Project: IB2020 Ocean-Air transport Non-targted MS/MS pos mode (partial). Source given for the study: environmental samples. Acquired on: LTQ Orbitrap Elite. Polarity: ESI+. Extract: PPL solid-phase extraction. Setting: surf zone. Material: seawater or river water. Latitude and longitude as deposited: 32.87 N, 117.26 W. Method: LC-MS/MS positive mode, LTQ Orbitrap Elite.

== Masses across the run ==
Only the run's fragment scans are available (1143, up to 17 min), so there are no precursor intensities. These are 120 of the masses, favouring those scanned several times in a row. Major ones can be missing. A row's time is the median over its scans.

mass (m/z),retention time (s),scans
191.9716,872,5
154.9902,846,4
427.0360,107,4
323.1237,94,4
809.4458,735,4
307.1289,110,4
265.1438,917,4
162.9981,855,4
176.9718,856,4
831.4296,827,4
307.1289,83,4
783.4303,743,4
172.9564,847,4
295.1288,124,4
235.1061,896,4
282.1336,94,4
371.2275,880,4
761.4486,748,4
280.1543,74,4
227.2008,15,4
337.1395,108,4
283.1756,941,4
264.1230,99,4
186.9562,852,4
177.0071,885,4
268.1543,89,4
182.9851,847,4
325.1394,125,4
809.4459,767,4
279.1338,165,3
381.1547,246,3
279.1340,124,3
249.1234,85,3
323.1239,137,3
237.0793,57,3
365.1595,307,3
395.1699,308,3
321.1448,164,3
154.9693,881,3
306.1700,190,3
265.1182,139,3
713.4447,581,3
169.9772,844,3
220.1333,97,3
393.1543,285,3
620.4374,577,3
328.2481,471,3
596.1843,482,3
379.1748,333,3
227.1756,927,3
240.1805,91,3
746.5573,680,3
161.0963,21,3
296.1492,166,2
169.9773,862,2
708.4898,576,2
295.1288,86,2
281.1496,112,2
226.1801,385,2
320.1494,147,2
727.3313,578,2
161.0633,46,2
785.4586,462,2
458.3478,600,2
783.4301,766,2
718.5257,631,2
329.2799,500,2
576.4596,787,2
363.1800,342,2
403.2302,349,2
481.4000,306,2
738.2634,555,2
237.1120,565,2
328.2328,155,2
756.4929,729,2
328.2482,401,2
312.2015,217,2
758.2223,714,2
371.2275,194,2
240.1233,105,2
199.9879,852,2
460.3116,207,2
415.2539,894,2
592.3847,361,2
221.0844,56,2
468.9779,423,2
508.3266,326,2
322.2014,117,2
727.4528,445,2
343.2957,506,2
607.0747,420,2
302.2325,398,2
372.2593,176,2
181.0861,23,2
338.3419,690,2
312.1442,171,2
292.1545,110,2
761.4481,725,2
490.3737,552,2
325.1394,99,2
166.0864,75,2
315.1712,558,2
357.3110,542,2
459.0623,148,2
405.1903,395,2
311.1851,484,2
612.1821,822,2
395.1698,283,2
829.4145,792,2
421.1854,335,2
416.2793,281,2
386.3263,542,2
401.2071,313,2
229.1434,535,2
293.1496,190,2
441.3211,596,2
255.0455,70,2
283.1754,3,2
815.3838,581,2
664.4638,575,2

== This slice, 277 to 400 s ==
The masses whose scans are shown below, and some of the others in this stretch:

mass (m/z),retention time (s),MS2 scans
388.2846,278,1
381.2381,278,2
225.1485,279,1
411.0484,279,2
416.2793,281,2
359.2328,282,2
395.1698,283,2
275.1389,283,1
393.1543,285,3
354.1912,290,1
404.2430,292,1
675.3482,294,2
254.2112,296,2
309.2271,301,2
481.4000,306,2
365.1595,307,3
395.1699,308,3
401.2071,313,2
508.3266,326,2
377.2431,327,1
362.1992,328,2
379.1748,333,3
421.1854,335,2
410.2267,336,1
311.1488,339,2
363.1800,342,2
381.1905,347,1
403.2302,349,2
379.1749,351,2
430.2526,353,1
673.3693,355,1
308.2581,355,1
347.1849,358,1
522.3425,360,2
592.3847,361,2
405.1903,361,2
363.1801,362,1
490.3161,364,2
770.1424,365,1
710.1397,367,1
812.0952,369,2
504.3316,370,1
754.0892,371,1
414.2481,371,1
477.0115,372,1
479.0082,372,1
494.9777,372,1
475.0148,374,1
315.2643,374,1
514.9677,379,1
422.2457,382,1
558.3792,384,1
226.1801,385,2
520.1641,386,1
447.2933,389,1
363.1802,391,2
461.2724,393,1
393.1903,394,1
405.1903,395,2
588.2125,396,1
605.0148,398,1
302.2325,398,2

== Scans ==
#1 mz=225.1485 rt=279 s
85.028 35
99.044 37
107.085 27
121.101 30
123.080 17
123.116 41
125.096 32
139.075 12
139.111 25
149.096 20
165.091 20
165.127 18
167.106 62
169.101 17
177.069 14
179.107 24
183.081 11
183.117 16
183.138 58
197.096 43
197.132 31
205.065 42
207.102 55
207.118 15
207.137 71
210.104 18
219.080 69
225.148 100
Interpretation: Composition C13H21O3+; not identified further.
Peaks: 85.028 C4H5O2+ (loss of C9H16O); 99.044 C5H7O2+ (loss of C8H14O); 107.085 C8H11+ (loss of C5H10O3); 121.101 C9H13+ (loss of C4H8O3); 123.080 C8H11O+ (loss of C5H10O2); 123.116 C9H15+ (loss of C4H6O3); 125.096 C8H13O+ (loss of C5H8O2); 139.075 C8H11O2+ (loss of C5H10O); 139.111 C9H15O+ (loss of C4H6O2); 149.096 C10H13O+ (loss of C3H8O2); 165.091 C10H13O2+ (loss of C3H8O); 165.127 C11H17O+ (loss of C2H4O2); 167.106 C10H15O2+ (loss of C3H6O); 179.107 C11H15O2+ (loss of C2H6O); 183.138 C11H19O2+ (loss of C2H2O); 207.137 C13H19O2+ (loss of H2O); 225.148 C13H21O3+ precursor

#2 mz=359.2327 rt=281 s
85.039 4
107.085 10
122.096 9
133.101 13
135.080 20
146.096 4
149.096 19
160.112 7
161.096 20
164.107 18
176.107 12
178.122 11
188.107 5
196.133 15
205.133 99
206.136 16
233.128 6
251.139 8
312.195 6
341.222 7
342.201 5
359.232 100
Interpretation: Composition C21H31N2O3+; not identified further.
Peaks: 85.039 C3H5N2O+; 107.085 C8H11+; 122.096 C8H12N+; 133.101 C10H13+; 135.080 C9H11O+; 146.096 C10H12N+; 149.096 C10H13O+; 160.112 C11H14N+ (loss of C10H17NO3); 161.096 C11H13O+ (loss of C10H18N2O2); 164.107 C10H14NO+ (loss of C11H17NO2); 176.107 C11H14NO+ (loss of C10H17NO2); 178.122 C11H16NO+ (loss of C10H15NO2); 188.107 C12H14NO+ (loss of C9H17NO2); 196.133 C11H18NO2+ (loss of C10H13NO); 205.133 C12H17N2O+ (loss of C9H14O2); 233.128 C13H17N2O2+ (loss of C8H14O); 251.139 C13H19N2O3+ (loss of C8H12); 312.195 C20H26NO2+ (loss of CH5NO); 341.222 C21H29N2O2+ (loss of H2O); 359.232 C21H31N2O3+ precursor

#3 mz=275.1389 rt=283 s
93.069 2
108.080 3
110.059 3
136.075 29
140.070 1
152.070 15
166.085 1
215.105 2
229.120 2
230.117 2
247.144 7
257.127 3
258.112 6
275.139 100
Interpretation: Ion C15H19N2O3+, likely [M+H]+ of C15H18N2O3; structure open.
Peaks: 93.069 C7H9+ (loss of C8H10N2O3); 108.080 C7H10N+ (loss of C8H9NO3); 110.059 C6H8NO+ (loss of C9H11NO2); 136.075 C8H10NO+ (loss of C7H9NO2); 140.070 C7H10NO2+ (loss of C8H9NO); 152.070 C8H10NO2+ (loss of C7H9NO); 166.085 C9H12NO2+ (loss of C6H7NO); 215.105 C14H15O2+ (loss of CH4N2O); 230.117 C14H16NO2+ (loss of CH3NO); 257.127 C15H17N2O2+ (loss of H2O); 258.112 C15H16NO3+ (loss of NH3); 275.139 C15H19N2O3+ precursor

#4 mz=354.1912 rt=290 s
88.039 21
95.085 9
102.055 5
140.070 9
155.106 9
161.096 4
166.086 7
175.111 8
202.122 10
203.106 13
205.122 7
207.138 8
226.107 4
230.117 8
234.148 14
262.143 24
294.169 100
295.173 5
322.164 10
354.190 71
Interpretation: Ion C18H28NO6+, likely [M+H]+ of C18H27NO6; structure open.
Candidates for C18H27NO6 [M+H]+, with the chance of each: COC(=O)CC1C(C(C)=CC=CC(C)C(=O)OC)CNC1C(=O)OC (in silico): 0.14; something else: 0.86
Peaks: 88.039 C3H6NO2+; 95.085 C7H11+; 102.055 C4H8NO2+; 140.070 C7H10NO2+; 155.106 C9H15O2+ (loss of C9H13NO4); 161.096 C11H13O+ (loss of C7H15NO5); 166.086 C9H12NO2+ (loss of C9H16O4); 175.111 C12H15O+ (loss of C6H13NO5); 202.122 C13H16NO+ (loss of C5H12O5); 203.106 C13H15O2+ (loss of C5H13NO4); 205.122 C13H17O2+ (loss of C5H11NO4); 207.138 C13H19O2+ (loss of C5H9NO4); 226.107 C11H16NO4+ (loss of C7H12O2); 234.148 C14H20NO2+ (loss of C4H8O4); 262.143 C15H20NO3+ (loss of C3H8O3); 294.169 C16H24NO4+ (loss of C2H4O2); 322.164 C17H24NO5+ (loss of CH4O); 354.190 C18H28NO6+ precursor

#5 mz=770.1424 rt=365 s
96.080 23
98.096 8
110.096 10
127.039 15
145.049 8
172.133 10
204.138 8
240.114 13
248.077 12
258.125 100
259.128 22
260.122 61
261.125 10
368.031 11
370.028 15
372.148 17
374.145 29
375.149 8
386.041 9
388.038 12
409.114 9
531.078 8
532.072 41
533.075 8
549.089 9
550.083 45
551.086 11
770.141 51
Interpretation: Low-mass fragments fit 172.133 C9H18NO2+, 145.049 C6H9O4+, 127.039 C6H7O3+, 110.096 C7H12N+, 98.096 C6H12N+, 96.080 C6H10N+.

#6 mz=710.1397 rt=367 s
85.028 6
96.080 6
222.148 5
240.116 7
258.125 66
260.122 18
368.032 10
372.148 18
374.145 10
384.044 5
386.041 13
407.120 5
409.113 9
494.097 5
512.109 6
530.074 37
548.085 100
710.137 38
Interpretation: Mass differences fit C6H10O5 to 548.085, C6H12O6 to 530.074. Low-mass fragments fit 96.080 C6H10N+, 85.028 C4H5O2+.

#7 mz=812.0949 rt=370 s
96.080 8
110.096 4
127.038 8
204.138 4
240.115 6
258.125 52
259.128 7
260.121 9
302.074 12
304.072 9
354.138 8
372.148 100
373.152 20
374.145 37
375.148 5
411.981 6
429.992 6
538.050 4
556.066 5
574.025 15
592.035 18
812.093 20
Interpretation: Low-mass fragments fit 127.038 C6H7O3+, 96.080 C6H10N+.

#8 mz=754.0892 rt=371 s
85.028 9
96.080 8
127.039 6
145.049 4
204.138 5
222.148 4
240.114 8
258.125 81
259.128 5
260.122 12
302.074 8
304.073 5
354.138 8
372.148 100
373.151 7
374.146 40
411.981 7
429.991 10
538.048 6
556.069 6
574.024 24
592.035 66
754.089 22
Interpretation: Mass differences fit C6H10O5 to 592.035, C6H12O6 to 574.024. Low-mass fragments fit 127.039 C6H7O3+, 96.080 C6H10N+, 85.028 C4H5O2+.

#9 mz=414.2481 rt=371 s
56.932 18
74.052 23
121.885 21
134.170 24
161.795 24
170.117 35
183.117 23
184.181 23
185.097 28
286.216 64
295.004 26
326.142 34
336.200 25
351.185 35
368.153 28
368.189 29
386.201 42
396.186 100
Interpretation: Tentative composition C21H36NO7+. A better scan would help confirm this.

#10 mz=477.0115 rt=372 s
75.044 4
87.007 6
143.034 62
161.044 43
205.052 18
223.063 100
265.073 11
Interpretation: Low-mass fragments fit 161.044 C6H9O5+, 143.034 C6H7O4+, 87.007 C3H3O3+. Candidate ion formulas, none certain: C12H17N2O14S2+, score 0.08.

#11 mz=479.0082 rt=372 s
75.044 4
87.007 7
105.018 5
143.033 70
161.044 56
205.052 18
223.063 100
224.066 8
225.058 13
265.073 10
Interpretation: Low-mass fragments fit 161.044 C6H9O5+, 143.033 C6H7O4+, 105.018 C3H5O4+, 87.007 C3H3O3+.

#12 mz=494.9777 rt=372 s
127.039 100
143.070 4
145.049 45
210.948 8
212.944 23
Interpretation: Low-mass fragments fit 145.049 C6H9O4+, 127.039 C6H7O3+.

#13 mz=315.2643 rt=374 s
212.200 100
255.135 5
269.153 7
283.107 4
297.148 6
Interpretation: Likely 2-[3-(decanoylamino)propyl-dimethylazaniumyl]acetate, CCCCCCCCCC(=O)NCCC[N+](C)(C)CC(=O)[O-] (C17H34N2O3, [M+H]+).
Candidates for C17H34N2O3 [M+H]+, with the chance of each: 2-[3-(decanoylamino)propyl-dimethylazaniumyl]acetate, CCCCCCCCCC(=O)NCCC[N+](C)(C)CC(=O)[O-]: 0.71; something else: 0.29
Peaks: 212.200 C13H26NO+ (loss of C4H9NO2)

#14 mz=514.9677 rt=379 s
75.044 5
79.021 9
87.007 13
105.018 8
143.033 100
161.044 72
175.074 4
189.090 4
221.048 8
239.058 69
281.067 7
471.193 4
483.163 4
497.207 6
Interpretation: Low-mass fragments fit 161.044 C6H9O5+, 143.033 C6H7O4+, 105.018 C3H5O4+, 87.007 C3H3O3+.

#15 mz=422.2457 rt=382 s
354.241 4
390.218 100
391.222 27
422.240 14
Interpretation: Tentative composition C24H37ClNO3+. A better scan would help confirm this.
Peaks: 354.241 C23H32NO2+; 390.218 C23H33ClNO2+ (loss of CH4O); 422.240 C24H37ClNO3+ precursor

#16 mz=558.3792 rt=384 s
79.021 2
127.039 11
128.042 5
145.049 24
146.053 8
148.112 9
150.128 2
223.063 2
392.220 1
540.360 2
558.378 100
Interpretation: Tentative composition C33H52NO6+. This ion alone may not settle the call.
Peaks: 127.039 C6H7O3+; 145.049 C6H9O4+; 148.112 C10H14N+; 558.378 C33H52NO6+ precursor

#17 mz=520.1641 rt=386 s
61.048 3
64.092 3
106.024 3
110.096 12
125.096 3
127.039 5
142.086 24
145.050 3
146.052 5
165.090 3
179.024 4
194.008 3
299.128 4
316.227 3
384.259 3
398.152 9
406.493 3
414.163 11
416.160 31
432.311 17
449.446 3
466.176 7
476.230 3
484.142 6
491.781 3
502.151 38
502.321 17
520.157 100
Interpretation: Mass differences fit H2O to 502.151, 2 H2O to 484.142. Low-mass fragments fit 165.090 C10H13O2+, 142.086 C7H12NO2+, 127.039 C6H7O3+, 125.096 C8H13O+, 110.096 C7H12N+.

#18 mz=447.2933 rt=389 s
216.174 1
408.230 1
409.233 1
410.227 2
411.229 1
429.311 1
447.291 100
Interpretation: Tentative composition C21H44NaO8+. This ion alone may not settle the call.

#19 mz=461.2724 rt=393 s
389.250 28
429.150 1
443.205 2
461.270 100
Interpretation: Ion C21H42NaO9+, likely [M+Na]+ of C21H42O9; structure open. A better scan would help confirm this.
Candidates for C21H42O9 [M+Na]+, with the chance of each: CCCCCCOCCOCCOCCOCCOCCOCCOCCC(=O)O: 0.42; CC(O)COC(C)COC(C)COC(C)COC(C)COC(C)COCCC(=O)O: 0.06; something else: 0.52
Peaks: 389.250 C18H38NaO7+ (loss of C3H4O2); 461.270 C21H42NaO9+ precursor

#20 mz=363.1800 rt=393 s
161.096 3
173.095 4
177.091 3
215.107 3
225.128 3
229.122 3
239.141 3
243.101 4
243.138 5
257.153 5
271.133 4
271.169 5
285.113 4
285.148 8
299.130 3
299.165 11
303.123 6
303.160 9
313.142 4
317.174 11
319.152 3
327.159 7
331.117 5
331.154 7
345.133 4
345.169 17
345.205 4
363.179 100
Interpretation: Ion C20H27O6+, likely [M+H]+ of C20H26O6; structure open.
Peaks: 161.096 C11H13O+; 173.095 C12H13O+ (loss of C8H14O5); 177.091 C11H13O2+ (loss of C9H14O4); 215.107 C14H15O2+ (loss of C6H12O4); 229.122 C15H17O2+ (loss of C5H10O4); 239.141 C17H19O+ (loss of C3H8O5); 243.101 C15H15O3+ (loss of C5H12O3); 243.138 C16H19O2+ (loss of C4H8O4); 257.153 C17H21O2+ (loss of C3H6O4); 271.169 C18H23O2+ (loss of C2H4O4); 285.148 C18H21O3+ (loss of C2H6O3); 313.142 C19H21O4+; 317.174 C19H25O4+ (loss of CH2O2); 319.152 C18H23O5+ (loss of C2H4O); 327.159 C20H23O4+ (loss of 2 H2O); 363.179 C20H27O6+ precursor

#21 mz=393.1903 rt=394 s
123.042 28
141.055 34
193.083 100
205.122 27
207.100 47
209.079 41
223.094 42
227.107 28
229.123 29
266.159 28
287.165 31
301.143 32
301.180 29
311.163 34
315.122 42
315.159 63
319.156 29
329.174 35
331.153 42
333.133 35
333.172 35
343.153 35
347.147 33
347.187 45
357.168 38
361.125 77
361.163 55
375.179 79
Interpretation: Mass differences fit H2O to 375.179, CH4O to 361.163, 2 H2O to 357.168, C2H6O to 347.147. Low-mass fragments fit 141.055 C7H9O3+.

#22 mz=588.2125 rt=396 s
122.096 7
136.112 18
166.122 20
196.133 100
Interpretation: Low-mass fragments fit 166.122 C10H16NO+, 136.112 C9H14N+, 122.096 C8H12N+.

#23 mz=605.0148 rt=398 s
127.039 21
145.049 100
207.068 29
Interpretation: Low-mass fragments fit 145.049 C6H9O4+, 127.039 C6H7O3+.

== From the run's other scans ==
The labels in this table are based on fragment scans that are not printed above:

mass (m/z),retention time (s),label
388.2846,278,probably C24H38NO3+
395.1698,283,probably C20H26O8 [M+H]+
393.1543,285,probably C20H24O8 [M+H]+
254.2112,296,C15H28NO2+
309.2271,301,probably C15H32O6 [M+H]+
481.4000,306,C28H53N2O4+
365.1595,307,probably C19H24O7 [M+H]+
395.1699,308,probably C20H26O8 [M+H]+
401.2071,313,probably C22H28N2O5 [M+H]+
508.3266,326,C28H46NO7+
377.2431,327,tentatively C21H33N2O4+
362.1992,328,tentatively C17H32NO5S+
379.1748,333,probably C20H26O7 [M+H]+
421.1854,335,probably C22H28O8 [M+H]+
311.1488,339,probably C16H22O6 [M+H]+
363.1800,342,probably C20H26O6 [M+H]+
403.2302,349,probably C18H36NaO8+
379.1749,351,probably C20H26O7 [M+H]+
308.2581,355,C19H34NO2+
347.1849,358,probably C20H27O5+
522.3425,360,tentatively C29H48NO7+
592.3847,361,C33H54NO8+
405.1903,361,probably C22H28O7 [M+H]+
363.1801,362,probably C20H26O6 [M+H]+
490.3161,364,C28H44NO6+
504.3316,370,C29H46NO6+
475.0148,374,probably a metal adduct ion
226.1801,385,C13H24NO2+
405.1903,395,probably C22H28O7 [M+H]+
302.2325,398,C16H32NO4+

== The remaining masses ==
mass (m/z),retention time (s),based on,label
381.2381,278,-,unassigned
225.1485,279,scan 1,C13H21O3+
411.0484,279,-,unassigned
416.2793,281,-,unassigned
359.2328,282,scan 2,C21H31N2O3+
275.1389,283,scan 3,probably C15H18N2O3 [M+H]+
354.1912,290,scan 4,probably C18H27NO6 [M+H]+
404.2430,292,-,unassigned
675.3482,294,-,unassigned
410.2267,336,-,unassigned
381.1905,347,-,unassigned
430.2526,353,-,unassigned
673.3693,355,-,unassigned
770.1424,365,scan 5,unassigned
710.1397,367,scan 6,unassigned
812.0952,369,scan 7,unassigned
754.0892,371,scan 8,unassigned
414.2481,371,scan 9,tentatively C21H36NO7+
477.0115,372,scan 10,unassigned
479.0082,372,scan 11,unassigned
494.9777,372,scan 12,unassigned
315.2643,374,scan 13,"likely 2-[3-(decanoylamino)propyl-dimethylazaniumyl]acetate, C17H34N2O3 [M+H]+, usually a lab contaminant"
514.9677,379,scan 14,unassigned
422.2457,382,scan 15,tentatively C24H37ClNO3+
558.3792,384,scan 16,tentatively C33H52NO6+
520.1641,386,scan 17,unassigned
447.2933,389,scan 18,tentatively C21H44NaO8+
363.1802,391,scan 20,probably C20H26O6 [M+H]+
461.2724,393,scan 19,probably C21H42O9 [M+Na]+
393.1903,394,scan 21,unassigned
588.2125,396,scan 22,unassigned
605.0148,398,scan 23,unassigned